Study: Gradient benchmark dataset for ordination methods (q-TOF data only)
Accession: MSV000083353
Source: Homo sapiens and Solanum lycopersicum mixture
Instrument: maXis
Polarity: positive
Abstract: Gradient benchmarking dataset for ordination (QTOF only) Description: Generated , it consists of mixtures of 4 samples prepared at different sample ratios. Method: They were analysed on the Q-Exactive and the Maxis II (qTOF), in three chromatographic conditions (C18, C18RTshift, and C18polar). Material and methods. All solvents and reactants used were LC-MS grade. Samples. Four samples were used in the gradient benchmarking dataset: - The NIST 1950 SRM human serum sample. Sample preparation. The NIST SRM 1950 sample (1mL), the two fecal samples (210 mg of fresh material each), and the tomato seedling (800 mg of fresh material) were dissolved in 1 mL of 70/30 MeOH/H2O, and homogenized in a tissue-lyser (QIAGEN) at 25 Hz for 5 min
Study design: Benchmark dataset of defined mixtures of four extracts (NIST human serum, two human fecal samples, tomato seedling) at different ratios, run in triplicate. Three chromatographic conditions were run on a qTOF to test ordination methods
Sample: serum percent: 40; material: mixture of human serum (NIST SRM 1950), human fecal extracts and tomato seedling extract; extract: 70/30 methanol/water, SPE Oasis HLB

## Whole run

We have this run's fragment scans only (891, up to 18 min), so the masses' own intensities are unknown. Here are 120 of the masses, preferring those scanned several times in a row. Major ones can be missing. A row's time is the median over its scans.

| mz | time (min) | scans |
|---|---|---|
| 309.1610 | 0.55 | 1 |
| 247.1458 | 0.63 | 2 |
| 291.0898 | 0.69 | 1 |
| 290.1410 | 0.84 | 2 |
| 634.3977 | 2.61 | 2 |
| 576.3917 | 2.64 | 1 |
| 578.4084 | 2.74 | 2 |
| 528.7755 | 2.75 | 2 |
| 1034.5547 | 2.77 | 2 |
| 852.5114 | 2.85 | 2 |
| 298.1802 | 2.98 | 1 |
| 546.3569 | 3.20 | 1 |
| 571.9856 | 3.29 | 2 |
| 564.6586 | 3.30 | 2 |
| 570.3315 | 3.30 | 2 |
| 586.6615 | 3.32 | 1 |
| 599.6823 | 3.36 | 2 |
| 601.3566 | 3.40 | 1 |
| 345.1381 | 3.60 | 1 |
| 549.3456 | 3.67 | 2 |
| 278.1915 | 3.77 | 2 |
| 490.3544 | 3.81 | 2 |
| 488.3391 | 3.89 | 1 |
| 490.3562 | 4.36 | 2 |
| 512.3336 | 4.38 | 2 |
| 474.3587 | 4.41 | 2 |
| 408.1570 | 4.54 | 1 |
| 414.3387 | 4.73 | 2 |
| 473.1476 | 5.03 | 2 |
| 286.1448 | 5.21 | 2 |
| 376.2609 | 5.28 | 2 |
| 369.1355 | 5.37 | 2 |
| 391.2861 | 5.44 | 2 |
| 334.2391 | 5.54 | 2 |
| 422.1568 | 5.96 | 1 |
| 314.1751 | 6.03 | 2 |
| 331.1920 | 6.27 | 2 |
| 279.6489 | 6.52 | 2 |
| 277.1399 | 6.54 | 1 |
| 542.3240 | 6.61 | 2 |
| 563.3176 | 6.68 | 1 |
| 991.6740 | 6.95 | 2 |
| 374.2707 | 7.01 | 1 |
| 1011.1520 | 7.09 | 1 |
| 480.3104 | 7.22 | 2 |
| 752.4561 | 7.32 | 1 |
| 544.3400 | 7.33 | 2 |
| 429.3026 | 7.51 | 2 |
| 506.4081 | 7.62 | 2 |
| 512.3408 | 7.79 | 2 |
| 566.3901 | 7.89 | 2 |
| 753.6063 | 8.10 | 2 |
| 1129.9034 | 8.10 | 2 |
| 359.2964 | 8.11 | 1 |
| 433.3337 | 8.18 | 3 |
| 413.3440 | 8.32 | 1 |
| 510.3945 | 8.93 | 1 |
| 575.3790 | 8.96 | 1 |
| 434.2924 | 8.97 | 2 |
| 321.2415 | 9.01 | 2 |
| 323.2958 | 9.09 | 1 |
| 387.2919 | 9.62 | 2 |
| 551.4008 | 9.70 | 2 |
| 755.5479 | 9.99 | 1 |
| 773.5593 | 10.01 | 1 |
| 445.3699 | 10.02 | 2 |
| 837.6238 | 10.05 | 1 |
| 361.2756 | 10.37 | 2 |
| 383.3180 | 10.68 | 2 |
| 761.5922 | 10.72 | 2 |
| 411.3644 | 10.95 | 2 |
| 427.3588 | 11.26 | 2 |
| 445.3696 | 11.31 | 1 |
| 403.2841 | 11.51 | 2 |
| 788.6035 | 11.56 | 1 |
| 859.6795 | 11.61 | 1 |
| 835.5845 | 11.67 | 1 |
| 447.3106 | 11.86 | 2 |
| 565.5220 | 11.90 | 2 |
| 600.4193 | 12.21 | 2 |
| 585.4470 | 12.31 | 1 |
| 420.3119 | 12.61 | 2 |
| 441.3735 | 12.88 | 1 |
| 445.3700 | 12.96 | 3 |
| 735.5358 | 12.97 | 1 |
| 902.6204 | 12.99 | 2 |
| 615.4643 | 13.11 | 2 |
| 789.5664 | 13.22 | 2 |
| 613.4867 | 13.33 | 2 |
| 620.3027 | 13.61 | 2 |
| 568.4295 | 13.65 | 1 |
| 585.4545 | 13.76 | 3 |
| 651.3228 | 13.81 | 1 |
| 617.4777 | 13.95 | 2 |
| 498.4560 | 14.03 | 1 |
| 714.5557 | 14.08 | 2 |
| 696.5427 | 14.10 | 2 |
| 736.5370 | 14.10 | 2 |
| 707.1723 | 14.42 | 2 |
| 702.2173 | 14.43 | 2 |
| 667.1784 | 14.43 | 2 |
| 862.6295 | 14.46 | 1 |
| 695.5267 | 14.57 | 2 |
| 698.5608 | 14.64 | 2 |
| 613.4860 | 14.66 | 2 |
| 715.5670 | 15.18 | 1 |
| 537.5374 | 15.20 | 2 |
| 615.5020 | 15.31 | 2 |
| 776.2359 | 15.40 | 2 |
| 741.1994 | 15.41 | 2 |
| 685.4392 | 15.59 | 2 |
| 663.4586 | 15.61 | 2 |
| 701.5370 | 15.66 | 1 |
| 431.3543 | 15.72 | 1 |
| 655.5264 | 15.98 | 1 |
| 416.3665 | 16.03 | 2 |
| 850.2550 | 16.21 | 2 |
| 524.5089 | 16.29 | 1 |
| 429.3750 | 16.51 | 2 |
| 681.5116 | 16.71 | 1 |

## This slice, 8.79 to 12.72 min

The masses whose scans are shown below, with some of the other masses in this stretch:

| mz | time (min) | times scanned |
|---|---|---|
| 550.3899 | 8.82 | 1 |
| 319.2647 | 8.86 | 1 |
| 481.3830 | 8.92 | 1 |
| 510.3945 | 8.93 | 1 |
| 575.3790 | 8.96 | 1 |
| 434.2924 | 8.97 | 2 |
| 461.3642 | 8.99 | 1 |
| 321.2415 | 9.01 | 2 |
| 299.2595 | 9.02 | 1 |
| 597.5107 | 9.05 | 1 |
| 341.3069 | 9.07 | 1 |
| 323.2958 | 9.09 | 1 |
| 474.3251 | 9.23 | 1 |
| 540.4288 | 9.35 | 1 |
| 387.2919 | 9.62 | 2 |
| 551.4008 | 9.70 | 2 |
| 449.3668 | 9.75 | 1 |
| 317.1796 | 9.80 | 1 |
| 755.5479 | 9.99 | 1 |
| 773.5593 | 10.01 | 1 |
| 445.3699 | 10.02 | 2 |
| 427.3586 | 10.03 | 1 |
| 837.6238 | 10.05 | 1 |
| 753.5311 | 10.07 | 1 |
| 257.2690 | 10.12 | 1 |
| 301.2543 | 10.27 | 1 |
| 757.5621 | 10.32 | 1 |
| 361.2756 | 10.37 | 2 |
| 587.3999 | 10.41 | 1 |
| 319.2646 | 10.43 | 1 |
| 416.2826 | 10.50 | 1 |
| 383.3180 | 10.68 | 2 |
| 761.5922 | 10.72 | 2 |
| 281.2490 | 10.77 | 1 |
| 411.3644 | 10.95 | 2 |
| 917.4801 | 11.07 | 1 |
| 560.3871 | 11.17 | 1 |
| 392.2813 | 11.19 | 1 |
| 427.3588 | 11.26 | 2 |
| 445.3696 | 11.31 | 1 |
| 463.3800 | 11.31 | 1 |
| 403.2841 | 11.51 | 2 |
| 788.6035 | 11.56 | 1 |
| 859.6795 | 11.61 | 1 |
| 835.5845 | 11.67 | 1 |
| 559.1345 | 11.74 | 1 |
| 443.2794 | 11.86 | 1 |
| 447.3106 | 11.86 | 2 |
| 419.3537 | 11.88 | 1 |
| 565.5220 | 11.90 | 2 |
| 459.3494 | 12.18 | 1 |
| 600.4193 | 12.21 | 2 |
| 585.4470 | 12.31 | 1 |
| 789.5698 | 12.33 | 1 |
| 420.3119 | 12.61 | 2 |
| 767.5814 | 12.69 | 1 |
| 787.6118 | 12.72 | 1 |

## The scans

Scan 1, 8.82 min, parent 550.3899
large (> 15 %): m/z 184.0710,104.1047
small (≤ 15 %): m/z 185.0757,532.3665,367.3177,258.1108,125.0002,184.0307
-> Ion formula C28H57NO7P+; adduct and structure open. This scan alone may not settle the call.

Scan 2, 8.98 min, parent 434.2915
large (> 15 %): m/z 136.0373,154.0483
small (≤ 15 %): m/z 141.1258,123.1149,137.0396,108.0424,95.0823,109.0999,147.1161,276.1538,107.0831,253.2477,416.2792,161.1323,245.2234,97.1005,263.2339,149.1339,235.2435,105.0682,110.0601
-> Ion formula C25H40NO5+; adduct and structure open. This scan alone may not settle the call.

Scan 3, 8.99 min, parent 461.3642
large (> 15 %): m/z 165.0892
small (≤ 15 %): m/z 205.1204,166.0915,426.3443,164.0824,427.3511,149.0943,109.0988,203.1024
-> Ion formula probably C29H49O4+. This scan alone may not settle the call. Some main peaks are unassigned, so the spectrum may be mixed.

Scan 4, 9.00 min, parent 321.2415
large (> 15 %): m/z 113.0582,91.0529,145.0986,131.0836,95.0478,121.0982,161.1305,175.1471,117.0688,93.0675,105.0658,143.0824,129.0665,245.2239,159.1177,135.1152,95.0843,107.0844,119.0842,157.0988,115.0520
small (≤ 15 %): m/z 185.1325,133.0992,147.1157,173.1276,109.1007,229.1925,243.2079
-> Ion formula probably C18H34NaO3+. This scan alone may not settle the call.
Peak formulas, by exact mass:
  91.0529 = C7H7+
  95.0478 = C6H7O+
  95.0843 = C7H11+
  107.0844 = C8H11+
  109.1007 = C8H13+
  117.0688 = C9H9+
  119.0842 = C9H11+
  147.1157 = C11H15+
  175.1471 = C13H19+

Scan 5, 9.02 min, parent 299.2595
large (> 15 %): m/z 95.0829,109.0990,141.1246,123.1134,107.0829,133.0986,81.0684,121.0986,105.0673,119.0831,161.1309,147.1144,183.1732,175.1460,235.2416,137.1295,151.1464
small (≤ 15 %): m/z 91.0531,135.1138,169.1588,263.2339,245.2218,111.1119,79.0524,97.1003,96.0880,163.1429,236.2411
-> Ion formula probably C18H35O3+. Another ion of the same compound would help confirm this. Some main peaks are unassigned, so the spectrum may be mixed.

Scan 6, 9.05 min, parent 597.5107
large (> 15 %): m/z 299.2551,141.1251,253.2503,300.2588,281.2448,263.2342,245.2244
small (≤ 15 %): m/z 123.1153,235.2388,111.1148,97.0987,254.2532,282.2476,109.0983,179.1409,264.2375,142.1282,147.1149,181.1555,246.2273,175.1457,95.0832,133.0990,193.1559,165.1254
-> Ion formula C36H69O6+; adduct and structure open. This scan alone may not settle the call. Some main peaks are unassigned, so the spectrum may be mixed.

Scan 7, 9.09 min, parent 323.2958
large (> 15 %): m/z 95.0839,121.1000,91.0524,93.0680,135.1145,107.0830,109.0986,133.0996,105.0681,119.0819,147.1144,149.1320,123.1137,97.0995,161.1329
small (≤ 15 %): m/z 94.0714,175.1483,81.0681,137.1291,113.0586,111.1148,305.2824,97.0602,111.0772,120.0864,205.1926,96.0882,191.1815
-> Ion formula C21H39O2+; adduct and structure open. Another ion of the same compound would help confirm this. Some main peaks are unassigned, so the spectrum may be mixed.

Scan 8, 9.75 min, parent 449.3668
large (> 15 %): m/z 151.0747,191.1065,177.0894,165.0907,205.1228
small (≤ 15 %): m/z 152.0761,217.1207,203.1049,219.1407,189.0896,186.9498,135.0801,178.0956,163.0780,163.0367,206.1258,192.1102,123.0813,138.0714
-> Ion C28H49O4+, likely [M+H]+ of C28H48O4; structure open.
Peak formulas, by exact mass:
  135.0801 = C9H11O+
  151.0747 = C9H11O2+
  165.0907 = C10H13O2+
  177.0894 = C11H13O2+
  189.0896 = C12H13O2+
  191.1065 = C12H15O2+
  203.1049 = C13H15O2+
  217.1207 = C14H17O2+

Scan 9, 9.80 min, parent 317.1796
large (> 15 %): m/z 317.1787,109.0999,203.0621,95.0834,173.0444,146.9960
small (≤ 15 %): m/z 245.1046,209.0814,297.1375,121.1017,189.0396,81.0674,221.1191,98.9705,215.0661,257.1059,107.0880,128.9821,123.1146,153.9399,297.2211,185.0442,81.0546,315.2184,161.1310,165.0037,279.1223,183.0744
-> Fragments with one fitting formula: 109.0999 C8H13+.

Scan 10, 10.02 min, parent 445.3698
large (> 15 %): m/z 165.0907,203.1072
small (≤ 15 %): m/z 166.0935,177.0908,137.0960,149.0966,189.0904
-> Ion formula C29H49O3+; adduct and structure open.
Peak formulas, by exact mass:
  137.0960 = C9H13O+
  165.0907 = C10H13O2+
  177.0908 = C11H13O2+

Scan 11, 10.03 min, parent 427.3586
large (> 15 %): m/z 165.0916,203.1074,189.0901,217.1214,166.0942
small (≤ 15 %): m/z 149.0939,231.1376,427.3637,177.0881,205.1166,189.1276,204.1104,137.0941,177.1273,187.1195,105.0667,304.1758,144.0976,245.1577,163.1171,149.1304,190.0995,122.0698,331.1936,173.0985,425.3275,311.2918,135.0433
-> Ion formula probably C29H47O2+. Another ion of the same compound would help confirm this.

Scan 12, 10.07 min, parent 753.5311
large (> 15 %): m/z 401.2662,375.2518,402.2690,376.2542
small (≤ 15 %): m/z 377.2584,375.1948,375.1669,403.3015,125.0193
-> Tentative formulas, best first: C41H73N2O10+ 0.10.

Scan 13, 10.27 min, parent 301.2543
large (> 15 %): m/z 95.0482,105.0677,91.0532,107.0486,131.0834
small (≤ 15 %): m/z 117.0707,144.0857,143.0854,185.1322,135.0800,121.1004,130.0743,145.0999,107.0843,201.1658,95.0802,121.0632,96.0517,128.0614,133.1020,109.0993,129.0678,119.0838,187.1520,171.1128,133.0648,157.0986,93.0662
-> Ion formula C21H33O+; adduct and structure open. Another ion of the same compound would help confirm this.
Peak formulas, by exact mass:
  91.0532 = C7H7+
  95.0482 = C6H7O+
  107.0486 = C7H7O+ (loss of C14H26)
  107.0843 = C8H11+ (loss of C13H22O)
  121.1004 = C9H13+ (loss of C12H20O)
  133.0648 = C9H9O+ (loss of C12H24)
  135.0800 = C9H11O+ (loss of C12H22)
  143.0854 = C11H11+ (loss of C10H22O)
  145.0999 = C11H13+ (loss of C10H20O)
  185.1322 = C14H17+ (loss of C7H16O)

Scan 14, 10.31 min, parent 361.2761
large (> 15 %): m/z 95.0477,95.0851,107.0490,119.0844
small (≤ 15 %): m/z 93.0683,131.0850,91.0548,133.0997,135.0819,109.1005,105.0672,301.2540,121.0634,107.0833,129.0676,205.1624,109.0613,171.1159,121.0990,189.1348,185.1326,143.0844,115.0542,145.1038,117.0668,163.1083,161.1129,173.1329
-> Fragments with one fitting formula: 143.0844 C11H11+, 131.0850 C10H11+, 119.0844 C9H11+, 115.0542 C9H7+, 109.1005 C8H13+, 107.0490 C7H7O+, 95.0851 C7H11+, 91.0548 C7H7+.

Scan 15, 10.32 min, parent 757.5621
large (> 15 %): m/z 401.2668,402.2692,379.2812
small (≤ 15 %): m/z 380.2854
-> Tentative formulas, best first: C41H77N2O10+ 0.09.

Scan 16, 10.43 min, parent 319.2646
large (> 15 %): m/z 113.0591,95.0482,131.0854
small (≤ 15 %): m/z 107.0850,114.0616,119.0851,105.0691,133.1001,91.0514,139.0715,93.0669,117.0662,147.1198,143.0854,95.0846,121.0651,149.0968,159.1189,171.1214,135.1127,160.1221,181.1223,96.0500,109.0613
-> Ion formula C21H35O2+; adduct and structure open.
Peak formulas, by exact mass:
  95.0482 = C6H7O+
  95.0846 = C7H11+
  105.0691 = C8H9+
  107.0850 = C8H11+
  113.0591 = C6H9O2+
  119.0851 = C9H11+
  121.0651 = C8H9O+ (loss of C13H26O)
  131.0854 = C10H11+ (loss of C11H24O2)
  133.1001 = C10H13+ (loss of C11H22O2)
  143.0854 = C11H11+

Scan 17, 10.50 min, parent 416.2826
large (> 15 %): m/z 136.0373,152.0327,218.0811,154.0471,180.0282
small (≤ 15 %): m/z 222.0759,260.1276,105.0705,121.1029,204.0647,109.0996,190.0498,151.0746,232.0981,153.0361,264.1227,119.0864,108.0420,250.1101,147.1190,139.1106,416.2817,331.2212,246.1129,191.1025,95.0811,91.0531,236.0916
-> Ion C25H38NO4+, likely [M+H]+ of C25H37NO4; structure open.
Peak formulas, by exact mass:
  91.0531 = C7H7+
  139.1106 = C9H15O+
  151.0746 = C9H11O2+
  152.0327 = C7H6NO3+
  180.0282 = C8H6NO4+
  190.0498 = C10H8NO3+
  204.0647 = C11H10NO3+
  218.0811 = C12H12NO3+ (loss of C13H26O)
  222.0759 = C11H12NO4+ (loss of C14H26)
  236.0916 = C12H14NO4+ (loss of C13H24)
  260.1276 = C15H18NO3+ (loss of C10H20O)
  264.1227 = C14H18NO4+ (loss of C11H20)
  416.2817 = precursor

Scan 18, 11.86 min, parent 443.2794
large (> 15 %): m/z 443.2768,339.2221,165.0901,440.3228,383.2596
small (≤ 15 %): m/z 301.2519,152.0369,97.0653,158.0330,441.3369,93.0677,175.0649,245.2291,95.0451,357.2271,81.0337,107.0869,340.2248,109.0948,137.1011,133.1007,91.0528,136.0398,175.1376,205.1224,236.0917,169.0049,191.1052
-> Ion formula probably C25H40NaO5+. This scan alone may not settle the call.

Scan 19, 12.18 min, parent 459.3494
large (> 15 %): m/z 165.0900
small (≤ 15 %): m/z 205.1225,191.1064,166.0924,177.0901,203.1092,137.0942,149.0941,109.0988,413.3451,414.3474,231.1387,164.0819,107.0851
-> Ion C29H47O4+, likely [M+H]+ of C29H46O4; structure open. Class: Prenol lipids.
Peak formulas, by exact mass:
  165.0900 = C10H13O2+
  177.0901 = C11H13O2+
  191.1064 = C12H15O2+
  205.1225 = C13H17O2+
Possible structures for C29H46O4 [M+H]+ (probability):
  CC(=CCCC(C)CCCC(C)CCCC1(C)CCc2c(C)c(O)c(C)c(C)c2O1)C(=O)O (in silico): 13%
  Cc1c(C)c2c(c(C=O)c1O)CCC(C)(C(=O)CCC(C)CCCC(C)CCCC(C)C)O2: 10%
  not listed: 77%

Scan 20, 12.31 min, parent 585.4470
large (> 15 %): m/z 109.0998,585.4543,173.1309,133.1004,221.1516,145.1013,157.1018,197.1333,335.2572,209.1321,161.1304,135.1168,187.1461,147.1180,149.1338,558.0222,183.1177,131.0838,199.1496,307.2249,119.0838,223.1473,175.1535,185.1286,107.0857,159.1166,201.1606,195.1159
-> Fragments with one fitting formula: 173.1309 C13H17+, 159.1166 C12H15+, 145.1013 C11H13+, 135.1168 C10H15+, 133.1004 C10H13+, 107.0857 C8H11+.

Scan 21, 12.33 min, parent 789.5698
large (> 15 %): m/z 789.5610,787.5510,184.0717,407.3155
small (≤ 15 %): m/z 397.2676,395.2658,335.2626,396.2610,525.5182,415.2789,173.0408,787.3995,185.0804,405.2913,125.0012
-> Ion formula probably C48H78NaO7+. Another ion of the same compound would help confirm this.

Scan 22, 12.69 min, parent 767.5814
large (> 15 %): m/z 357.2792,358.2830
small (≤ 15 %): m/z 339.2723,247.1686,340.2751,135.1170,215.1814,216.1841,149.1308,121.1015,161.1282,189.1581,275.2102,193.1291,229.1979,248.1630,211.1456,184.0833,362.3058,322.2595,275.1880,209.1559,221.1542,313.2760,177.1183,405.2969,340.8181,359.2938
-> Ion C48H79O7+, likely [M+H]+ of C48H78O7; structure open. This scan alone may not settle the call.
Peak formulas, by exact mass:
  121.1015 = C9H13+
  135.1170 = C10H15+
  247.1686 = C16H23O2+
  357.2792 = C24H37O2+
Possible structures for C48H78O7 [M+H]+ (probability):
  CC(CCC(=O)OC1CCC2(C)C(C1)CC(O)C1C2CCC2(C)C(C(C)CCC(=O)O)CCC12)C1CCC2C3C(O)CC4CC(O)CCC4(C)C3CCC12C: 11%
  CC(CCC(=O)O)C1CCC2C3C(O)CC4CC(OC(=O)CCC(C)C5CCC6C7CCC8CC(O)CCC8(C)C7CC(O)C56C)CCC4(C)C3CCC12C: 3%
  CC(CCC(=O)OC1CCC2(C)C(CCC3C2CC(O)C2(C)C(C(C)CCC(=O)O)CCC32)C1)C1CCC2C3CCC4CC(O)CCC4(C)C3CC(O)C12C: 3%
  CC(CCC(=O)OC1CCC2(C)C(CCC3C2CC(O)C2(C)C(C(C)CCC(=O)O)CCC32)C1)C1CCC2C3C(O)CC4CC(O)CCC4(C)C3CCC12C: 3%
  not listed: 80%

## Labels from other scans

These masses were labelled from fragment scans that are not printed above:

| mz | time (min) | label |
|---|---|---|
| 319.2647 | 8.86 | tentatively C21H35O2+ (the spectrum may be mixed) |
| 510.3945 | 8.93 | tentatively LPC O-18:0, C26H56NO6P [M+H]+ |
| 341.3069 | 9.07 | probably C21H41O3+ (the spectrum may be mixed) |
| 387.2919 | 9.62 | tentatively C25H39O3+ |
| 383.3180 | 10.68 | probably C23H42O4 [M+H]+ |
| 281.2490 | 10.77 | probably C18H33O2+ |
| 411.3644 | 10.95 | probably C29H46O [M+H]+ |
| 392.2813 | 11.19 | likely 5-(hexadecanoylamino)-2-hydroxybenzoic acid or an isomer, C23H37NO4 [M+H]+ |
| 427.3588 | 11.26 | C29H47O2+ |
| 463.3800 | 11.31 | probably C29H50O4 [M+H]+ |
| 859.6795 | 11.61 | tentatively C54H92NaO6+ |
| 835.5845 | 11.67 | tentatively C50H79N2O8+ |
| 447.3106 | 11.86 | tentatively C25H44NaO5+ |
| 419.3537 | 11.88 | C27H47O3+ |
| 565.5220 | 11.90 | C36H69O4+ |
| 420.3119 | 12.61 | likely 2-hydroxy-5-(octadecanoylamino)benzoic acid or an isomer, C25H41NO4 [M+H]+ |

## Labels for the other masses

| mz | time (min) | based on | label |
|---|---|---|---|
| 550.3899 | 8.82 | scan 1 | probably C28H57NO7P+ |
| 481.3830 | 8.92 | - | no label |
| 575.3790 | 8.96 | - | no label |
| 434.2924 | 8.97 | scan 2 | probably C25H40NO5+ |
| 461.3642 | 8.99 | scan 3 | tentatively C29H49O4+ (the spectrum may be mixed) |
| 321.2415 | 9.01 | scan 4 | tentatively C18H34NaO3+ |
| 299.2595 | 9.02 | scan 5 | tentatively C18H35O3+ (the spectrum may be mixed) |
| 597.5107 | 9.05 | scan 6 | probably C36H69O6+ (the spectrum may be mixed) |
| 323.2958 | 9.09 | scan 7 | probably C21H39O2+ (the spectrum may be mixed) |
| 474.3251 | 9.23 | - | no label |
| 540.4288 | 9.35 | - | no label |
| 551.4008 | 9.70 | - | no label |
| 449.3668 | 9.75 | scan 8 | probably C28H48O4 [M+H]+ |
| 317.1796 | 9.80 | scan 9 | no label |
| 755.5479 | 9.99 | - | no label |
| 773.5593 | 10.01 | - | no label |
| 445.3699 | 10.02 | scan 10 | C29H49O3+ |
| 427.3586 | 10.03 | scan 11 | tentatively C29H47O2+ |
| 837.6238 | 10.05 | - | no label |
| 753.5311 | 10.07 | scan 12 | no label |
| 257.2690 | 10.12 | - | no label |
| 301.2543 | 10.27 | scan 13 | probably C21H33O+ |
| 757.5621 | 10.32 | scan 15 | no label |
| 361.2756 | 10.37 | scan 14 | no label |
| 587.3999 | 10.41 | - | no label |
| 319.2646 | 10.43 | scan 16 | C21H35O2+ |
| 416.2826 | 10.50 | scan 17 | probably C25H37NO4 [M+H]+ |
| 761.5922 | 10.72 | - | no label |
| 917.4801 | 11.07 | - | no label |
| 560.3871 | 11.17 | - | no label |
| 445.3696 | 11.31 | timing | probably [M+H-H2O]+ of the molecule that gives 463.3800 (C29H50O4) |
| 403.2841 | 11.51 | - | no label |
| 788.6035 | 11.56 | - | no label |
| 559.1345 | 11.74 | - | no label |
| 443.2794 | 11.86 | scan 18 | tentatively C25H40NaO5+ |
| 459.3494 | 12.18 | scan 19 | probably C29H46O4 [M+H]+ |
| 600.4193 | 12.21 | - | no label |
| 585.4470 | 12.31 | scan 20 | no label |
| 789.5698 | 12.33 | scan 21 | tentatively C48H78NaO7+ |
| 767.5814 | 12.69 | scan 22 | probably C48H78O7 [M+H]+ |
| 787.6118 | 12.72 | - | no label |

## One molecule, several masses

- At 11.31 min, 2 masses probably come from one molecule, C29H50O4: 463.3800 [M+H]+ and 445.3696 [M+H-H2O]+.